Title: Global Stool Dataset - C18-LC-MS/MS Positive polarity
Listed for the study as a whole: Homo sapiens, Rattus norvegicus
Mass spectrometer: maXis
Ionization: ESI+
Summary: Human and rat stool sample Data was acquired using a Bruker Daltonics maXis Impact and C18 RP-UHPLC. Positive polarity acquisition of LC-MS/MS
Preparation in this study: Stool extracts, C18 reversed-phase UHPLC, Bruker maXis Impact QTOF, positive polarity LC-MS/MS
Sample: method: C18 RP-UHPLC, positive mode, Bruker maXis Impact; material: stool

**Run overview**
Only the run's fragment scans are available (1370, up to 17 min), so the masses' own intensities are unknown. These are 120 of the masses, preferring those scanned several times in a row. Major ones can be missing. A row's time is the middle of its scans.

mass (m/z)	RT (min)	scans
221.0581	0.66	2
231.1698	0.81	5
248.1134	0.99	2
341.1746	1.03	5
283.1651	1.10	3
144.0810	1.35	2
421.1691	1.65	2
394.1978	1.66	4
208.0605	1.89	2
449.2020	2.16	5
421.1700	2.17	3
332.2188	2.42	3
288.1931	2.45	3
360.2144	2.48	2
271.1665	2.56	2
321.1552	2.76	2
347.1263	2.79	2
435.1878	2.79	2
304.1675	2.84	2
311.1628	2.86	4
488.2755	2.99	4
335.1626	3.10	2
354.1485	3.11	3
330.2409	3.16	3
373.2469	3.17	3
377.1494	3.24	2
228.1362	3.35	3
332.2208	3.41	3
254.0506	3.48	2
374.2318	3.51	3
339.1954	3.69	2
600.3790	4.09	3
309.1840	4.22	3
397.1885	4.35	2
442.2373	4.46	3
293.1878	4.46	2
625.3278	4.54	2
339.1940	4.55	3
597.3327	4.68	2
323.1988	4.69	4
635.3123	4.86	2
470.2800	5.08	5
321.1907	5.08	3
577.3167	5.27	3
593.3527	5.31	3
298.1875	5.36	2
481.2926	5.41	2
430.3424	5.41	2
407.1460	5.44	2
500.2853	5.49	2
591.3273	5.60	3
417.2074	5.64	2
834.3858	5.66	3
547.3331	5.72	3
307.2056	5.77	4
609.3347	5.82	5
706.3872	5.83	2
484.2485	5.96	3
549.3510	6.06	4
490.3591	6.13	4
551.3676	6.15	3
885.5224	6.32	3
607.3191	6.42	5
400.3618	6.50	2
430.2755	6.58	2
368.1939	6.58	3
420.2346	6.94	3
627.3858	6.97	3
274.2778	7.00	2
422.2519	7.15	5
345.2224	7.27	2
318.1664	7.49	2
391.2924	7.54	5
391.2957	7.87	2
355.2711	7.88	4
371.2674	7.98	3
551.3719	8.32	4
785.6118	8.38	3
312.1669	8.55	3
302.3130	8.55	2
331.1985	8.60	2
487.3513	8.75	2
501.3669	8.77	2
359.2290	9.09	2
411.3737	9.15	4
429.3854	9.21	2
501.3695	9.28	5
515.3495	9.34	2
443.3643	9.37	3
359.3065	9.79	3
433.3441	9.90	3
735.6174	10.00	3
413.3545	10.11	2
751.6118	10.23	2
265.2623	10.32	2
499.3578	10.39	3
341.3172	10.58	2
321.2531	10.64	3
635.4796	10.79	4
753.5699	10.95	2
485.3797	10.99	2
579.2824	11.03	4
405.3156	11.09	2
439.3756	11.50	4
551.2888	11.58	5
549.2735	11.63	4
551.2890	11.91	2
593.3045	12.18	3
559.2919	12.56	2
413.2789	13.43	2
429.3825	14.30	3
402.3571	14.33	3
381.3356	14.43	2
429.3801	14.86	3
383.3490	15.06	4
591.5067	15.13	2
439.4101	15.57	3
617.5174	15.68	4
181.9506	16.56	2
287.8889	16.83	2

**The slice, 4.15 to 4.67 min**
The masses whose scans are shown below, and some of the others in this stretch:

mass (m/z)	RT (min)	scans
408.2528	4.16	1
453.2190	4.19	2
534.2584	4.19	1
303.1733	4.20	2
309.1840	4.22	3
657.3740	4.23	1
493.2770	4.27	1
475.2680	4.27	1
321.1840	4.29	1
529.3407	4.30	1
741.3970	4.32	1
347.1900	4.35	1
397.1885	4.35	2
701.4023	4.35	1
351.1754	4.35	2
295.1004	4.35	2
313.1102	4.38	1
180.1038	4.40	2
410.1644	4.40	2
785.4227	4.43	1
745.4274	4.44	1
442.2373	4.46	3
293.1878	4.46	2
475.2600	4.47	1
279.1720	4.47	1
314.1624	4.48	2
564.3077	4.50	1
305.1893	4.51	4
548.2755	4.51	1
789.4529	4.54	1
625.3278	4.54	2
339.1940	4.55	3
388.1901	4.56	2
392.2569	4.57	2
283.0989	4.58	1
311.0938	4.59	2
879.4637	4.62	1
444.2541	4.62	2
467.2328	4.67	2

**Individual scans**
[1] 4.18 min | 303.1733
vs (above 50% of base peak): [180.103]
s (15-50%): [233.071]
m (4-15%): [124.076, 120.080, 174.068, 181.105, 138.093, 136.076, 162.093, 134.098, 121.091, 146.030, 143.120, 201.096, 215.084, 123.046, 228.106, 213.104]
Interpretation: By mass alone: 124.076 C7H10NO+. Candidate ion formulas, none certain: C14H27N2O3S+, score 0.22.

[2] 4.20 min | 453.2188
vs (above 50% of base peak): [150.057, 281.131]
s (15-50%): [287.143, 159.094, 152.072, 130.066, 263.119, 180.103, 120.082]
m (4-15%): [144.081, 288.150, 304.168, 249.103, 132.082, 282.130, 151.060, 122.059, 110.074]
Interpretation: By mass alone: 144.081 C10H10N+, 130.066 C9H8N+. Often a marker: 130.066 (indole methylene); isomers are possible.

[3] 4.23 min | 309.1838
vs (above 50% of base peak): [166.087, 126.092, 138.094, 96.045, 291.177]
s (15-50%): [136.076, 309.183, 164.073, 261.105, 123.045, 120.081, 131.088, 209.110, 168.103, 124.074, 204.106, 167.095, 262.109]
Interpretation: By mass alone: 136.076 C8H10NO+, 123.045 C7H7O2+, 120.081 C8H10N+, 96.045 C5H6NO+. Often a marker: 136.076 (tyrosine immonium), 120.081 (phenylalanine immonium); isomers are possible.

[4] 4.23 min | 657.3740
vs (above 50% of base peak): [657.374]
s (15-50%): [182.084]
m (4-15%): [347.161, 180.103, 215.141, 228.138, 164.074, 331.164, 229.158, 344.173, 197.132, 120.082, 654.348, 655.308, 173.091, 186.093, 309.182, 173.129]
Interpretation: No annotation.

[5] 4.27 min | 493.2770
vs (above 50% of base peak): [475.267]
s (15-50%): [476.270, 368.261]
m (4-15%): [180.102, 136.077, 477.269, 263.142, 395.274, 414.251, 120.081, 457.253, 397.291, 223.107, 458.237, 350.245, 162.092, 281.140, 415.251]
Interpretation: Neutral losses: H2O to 475.267. By mass alone: 120.081 C8H10N+.

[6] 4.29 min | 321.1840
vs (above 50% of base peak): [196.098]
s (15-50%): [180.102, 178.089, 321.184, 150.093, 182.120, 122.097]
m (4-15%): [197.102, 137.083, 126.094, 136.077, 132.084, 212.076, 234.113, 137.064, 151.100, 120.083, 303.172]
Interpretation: By mass alone: 136.077 C8H10NO+, 122.097 C8H12N+.

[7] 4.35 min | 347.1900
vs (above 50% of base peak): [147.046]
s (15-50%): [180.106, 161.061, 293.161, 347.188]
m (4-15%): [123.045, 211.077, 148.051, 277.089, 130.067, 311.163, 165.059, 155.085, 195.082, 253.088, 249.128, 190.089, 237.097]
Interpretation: By mass alone: 155.085 C12H11+.

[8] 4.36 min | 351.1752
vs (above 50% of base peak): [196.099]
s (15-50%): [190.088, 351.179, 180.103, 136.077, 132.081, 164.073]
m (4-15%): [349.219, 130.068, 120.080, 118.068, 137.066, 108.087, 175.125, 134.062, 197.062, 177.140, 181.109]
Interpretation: By mass alone: 132.081 C9H10N+.

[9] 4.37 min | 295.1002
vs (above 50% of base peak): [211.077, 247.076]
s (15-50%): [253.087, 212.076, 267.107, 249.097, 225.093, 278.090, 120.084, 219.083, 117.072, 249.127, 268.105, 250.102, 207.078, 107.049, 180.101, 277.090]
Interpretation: Neutral losses: H2O to 277.090. Candidate ion formulas, none certain: C15H19O4S+, score 0.32.

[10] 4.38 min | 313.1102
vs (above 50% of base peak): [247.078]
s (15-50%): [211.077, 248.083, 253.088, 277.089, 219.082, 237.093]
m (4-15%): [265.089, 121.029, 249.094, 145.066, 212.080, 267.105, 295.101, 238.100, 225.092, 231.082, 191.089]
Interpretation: Neutral losses: 2 H2O to 277.089, C2H4O2 to 253.088, CH2O2 + H2O to 249.094.

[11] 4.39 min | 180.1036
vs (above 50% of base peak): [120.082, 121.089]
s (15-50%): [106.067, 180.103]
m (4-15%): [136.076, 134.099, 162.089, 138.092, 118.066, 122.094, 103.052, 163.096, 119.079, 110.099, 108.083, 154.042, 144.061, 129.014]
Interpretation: Neutral losses: CH2O2 to 134.099, C2H4O2 to 120.082. By mass alone: 136.076 C8H10NO+, 120.082 C8H10N+. Often a marker: 120.082 (phenylalanine immonium); isomers are possible.

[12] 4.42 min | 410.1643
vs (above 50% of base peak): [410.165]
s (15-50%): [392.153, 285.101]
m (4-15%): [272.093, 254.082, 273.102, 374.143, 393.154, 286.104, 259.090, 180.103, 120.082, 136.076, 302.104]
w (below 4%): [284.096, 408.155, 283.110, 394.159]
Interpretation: Neutral losses: H2O to 392.153, 2 H2O to 374.143. By mass alone: 136.076 C8H10NO+.

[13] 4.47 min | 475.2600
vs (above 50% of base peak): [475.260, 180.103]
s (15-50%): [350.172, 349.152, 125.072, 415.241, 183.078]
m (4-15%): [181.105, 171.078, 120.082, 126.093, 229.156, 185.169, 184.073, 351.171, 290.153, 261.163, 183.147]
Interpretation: Neutral losses: C2H4O2 to 415.241. By mass alone: 125.072 C6H9N2O+.

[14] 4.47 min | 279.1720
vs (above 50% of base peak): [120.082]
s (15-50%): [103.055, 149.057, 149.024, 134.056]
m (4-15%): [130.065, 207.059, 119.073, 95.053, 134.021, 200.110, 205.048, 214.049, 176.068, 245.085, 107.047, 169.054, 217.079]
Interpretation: C15H23N2O3+; most likely C15H22N2O3 as [M+H]+. No structure assigned. A better scan would help confirm this. Confidence 0.74.
Peak assignments: 103.055 C8H7+ (loss of C7H16N2O3) | 120.082 C8H10N+ (loss of C7H13NO3) | 130.065 C9H8N+ (loss of C6H15NO3) | 149.024 C8H5O3+ (loss of C7H18N2)

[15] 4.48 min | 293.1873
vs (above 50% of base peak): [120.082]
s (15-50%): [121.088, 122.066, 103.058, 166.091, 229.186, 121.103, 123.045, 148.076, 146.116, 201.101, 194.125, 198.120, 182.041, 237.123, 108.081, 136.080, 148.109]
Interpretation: Tentative composition C16H25N2O3+. A better scan would help confirm this. Much of the strong signal is not assigned to this ion.

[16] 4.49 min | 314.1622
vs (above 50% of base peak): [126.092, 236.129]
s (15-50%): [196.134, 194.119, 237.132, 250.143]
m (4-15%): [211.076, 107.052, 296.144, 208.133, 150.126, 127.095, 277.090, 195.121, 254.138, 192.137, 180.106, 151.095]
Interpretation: Tentative composition C15H24NO6+. A better scan would help confirm this. Confidence 0.71.
Peak assignments: 126.092 C7H12NO+ (loss of C8H12O5) | 151.095 C6H15O4+ (loss of C9H9NO2) | 192.137 C12H18NO+ (loss of C3H6O5) | 195.121 C8H19O5+ (loss of C7H5NO) | 196.134 C11H18NO2+ (loss of C4H6O4) | 208.133 C12H18NO2+ (loss of C3H6O4) | 211.076 C14H11O2+ | 236.129 C13H18NO3+ (loss of C2H6O3) | 250.143 C14H20NO3+ (loss of CH2O2 + H2O) | 254.138 C13H20NO4+ (loss of C2H4O2)

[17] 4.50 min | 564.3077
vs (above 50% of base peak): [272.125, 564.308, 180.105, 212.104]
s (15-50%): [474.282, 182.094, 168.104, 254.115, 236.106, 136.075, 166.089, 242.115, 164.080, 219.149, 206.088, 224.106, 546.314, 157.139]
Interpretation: Unassigned.

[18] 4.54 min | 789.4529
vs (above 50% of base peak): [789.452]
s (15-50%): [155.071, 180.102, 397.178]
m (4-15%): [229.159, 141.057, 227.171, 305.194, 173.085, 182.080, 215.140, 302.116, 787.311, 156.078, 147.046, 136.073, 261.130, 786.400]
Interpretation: Tentative composition C38H61N8O10+. A better scan would help confirm this. Confidence 0.55.
Peak assignments: 155.071 C8H11O3+ | 180.102 C10H14NO2+ | 182.080 C9H12NO3+ | 215.140 C10H19N2O3+ | 227.171 C8H19N8+ | 229.159 C16H21O+ | 789.452 C38H61N8O10+ precursor

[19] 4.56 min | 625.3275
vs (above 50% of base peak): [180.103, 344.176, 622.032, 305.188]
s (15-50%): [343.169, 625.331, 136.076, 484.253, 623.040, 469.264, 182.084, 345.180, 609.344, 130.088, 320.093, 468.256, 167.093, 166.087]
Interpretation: Tentative composition C33H45N4O8+. This spectrum alone may not be enough to confirm it. Confidence 0.58.
Peak assignments: 136.076 C8H10NO+ | 167.093 C7H11N4O+ | 180.103 C10H14NO2+ | 343.169 C24H23O2+ | 344.176 C22H22N3O+ | 469.264 C22H37N4O7+ (loss of C11H8O)

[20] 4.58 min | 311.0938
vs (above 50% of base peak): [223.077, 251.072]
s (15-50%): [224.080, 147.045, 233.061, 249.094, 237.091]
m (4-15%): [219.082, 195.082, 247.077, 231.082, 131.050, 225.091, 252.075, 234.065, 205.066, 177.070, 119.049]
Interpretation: Tentative composition C18H15O5+. A better scan would help confirm this. Confidence 0.81.
Peak assignments: 119.049 C8H7O+ (loss of C10H8O4) | 131.050 C9H7O+ (loss of C9H8O4) | 177.070 C14H9+ (loss of C4H6O5) | 205.066 C15H9O+ (loss of C3H6O4) | 223.077 C15H11O2+ (loss of C3H4O3) | 225.091 C15H13O2+ (loss of C3H2O3) | 233.061 C16H9O2+ (loss of C2H6O3) | 237.091 C16H13O2+ (loss of C2H2O3)

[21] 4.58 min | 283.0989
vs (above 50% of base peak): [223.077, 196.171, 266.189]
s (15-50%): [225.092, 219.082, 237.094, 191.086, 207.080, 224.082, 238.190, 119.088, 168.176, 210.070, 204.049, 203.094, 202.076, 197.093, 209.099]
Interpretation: Neutral losses: CH2O2 to 237.094, C2H4O2 to 223.077, CH2O2 + H2O to 219.082, C2H2O3 to 209.099.

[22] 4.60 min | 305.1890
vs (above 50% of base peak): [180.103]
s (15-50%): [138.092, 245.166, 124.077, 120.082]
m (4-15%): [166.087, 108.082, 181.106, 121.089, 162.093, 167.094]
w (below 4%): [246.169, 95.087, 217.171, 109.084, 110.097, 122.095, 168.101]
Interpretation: Neutral losses: C2H4O2 to 245.166. By mass alone: 138.092 C8H12NO+, 124.077 C7H10NO+.

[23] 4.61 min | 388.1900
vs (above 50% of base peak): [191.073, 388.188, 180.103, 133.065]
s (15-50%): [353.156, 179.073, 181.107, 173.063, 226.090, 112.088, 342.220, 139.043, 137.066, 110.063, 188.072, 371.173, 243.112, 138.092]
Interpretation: Tentative composition C20H26N3O5+. A better scan would help confirm this. Confidence 0.78.
Peak assignments: 112.088 C5H10N3+ | 133.065 C9H9O+ | 138.092 C8H12NO+ | 180.103 C10H14NO2+ | 243.112 C14H15N2O2+ (loss of C6H11NO3) | 388.188 C20H26N3O5+ precursor

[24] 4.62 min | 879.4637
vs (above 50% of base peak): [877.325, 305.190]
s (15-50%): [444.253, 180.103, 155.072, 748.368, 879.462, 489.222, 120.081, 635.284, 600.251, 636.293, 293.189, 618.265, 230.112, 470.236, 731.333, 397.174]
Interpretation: By mass alone: 120.081 C8H10N+. Often a marker: 120.081 (phenylalanine immonium); isomers are possible.

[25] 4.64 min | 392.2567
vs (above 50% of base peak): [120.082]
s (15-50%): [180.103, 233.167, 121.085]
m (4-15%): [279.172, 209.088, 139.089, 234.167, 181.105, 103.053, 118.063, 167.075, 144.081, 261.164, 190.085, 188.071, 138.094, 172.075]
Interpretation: Tentative composition C21H34N3O4+. A better scan would help confirm this.

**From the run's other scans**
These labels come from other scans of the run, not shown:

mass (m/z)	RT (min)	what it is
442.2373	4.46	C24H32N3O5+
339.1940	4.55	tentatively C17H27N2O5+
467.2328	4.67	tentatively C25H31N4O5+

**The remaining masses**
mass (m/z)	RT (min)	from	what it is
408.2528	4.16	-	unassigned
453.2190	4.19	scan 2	unassigned
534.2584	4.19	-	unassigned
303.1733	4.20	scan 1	unassigned
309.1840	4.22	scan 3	unassigned
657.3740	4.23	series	probably a PEG-type polymer or detergent, one of a series 44.026 Da apart in neutral mass
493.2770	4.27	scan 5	unassigned
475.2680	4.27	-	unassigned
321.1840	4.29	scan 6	unassigned
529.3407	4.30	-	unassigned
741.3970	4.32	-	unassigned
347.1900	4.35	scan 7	unassigned
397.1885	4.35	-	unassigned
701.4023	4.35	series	probably a PEG-type polymer or detergent, one of a series 44.026 Da apart in neutral mass
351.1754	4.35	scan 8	unassigned
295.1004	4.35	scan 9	unassigned
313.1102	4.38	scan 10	unassigned
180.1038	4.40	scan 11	unassigned
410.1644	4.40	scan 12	unassigned
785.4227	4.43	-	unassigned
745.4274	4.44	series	probably a PEG-type polymer or detergent, one of a series 44.026 Da apart in neutral mass
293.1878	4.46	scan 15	tentatively C16H25N2O3+ (the spectrum may be mixed)
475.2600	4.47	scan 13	unassigned
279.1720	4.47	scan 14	probably C15H22N2O3 [M+H]+
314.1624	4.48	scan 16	tentatively C15H24NO6+
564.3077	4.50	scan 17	unassigned
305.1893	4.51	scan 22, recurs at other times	unassigned (perhaps background, or a peak's tail)
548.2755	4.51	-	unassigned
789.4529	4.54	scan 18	tentatively C38H61N8O10+
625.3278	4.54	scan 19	tentatively C33H45N4O8+
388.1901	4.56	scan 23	tentatively C20H26N3O5+
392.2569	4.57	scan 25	tentatively C21H34N3O4+
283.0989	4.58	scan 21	unassigned
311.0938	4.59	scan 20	tentatively C18H15O5+
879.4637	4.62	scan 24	unassigned
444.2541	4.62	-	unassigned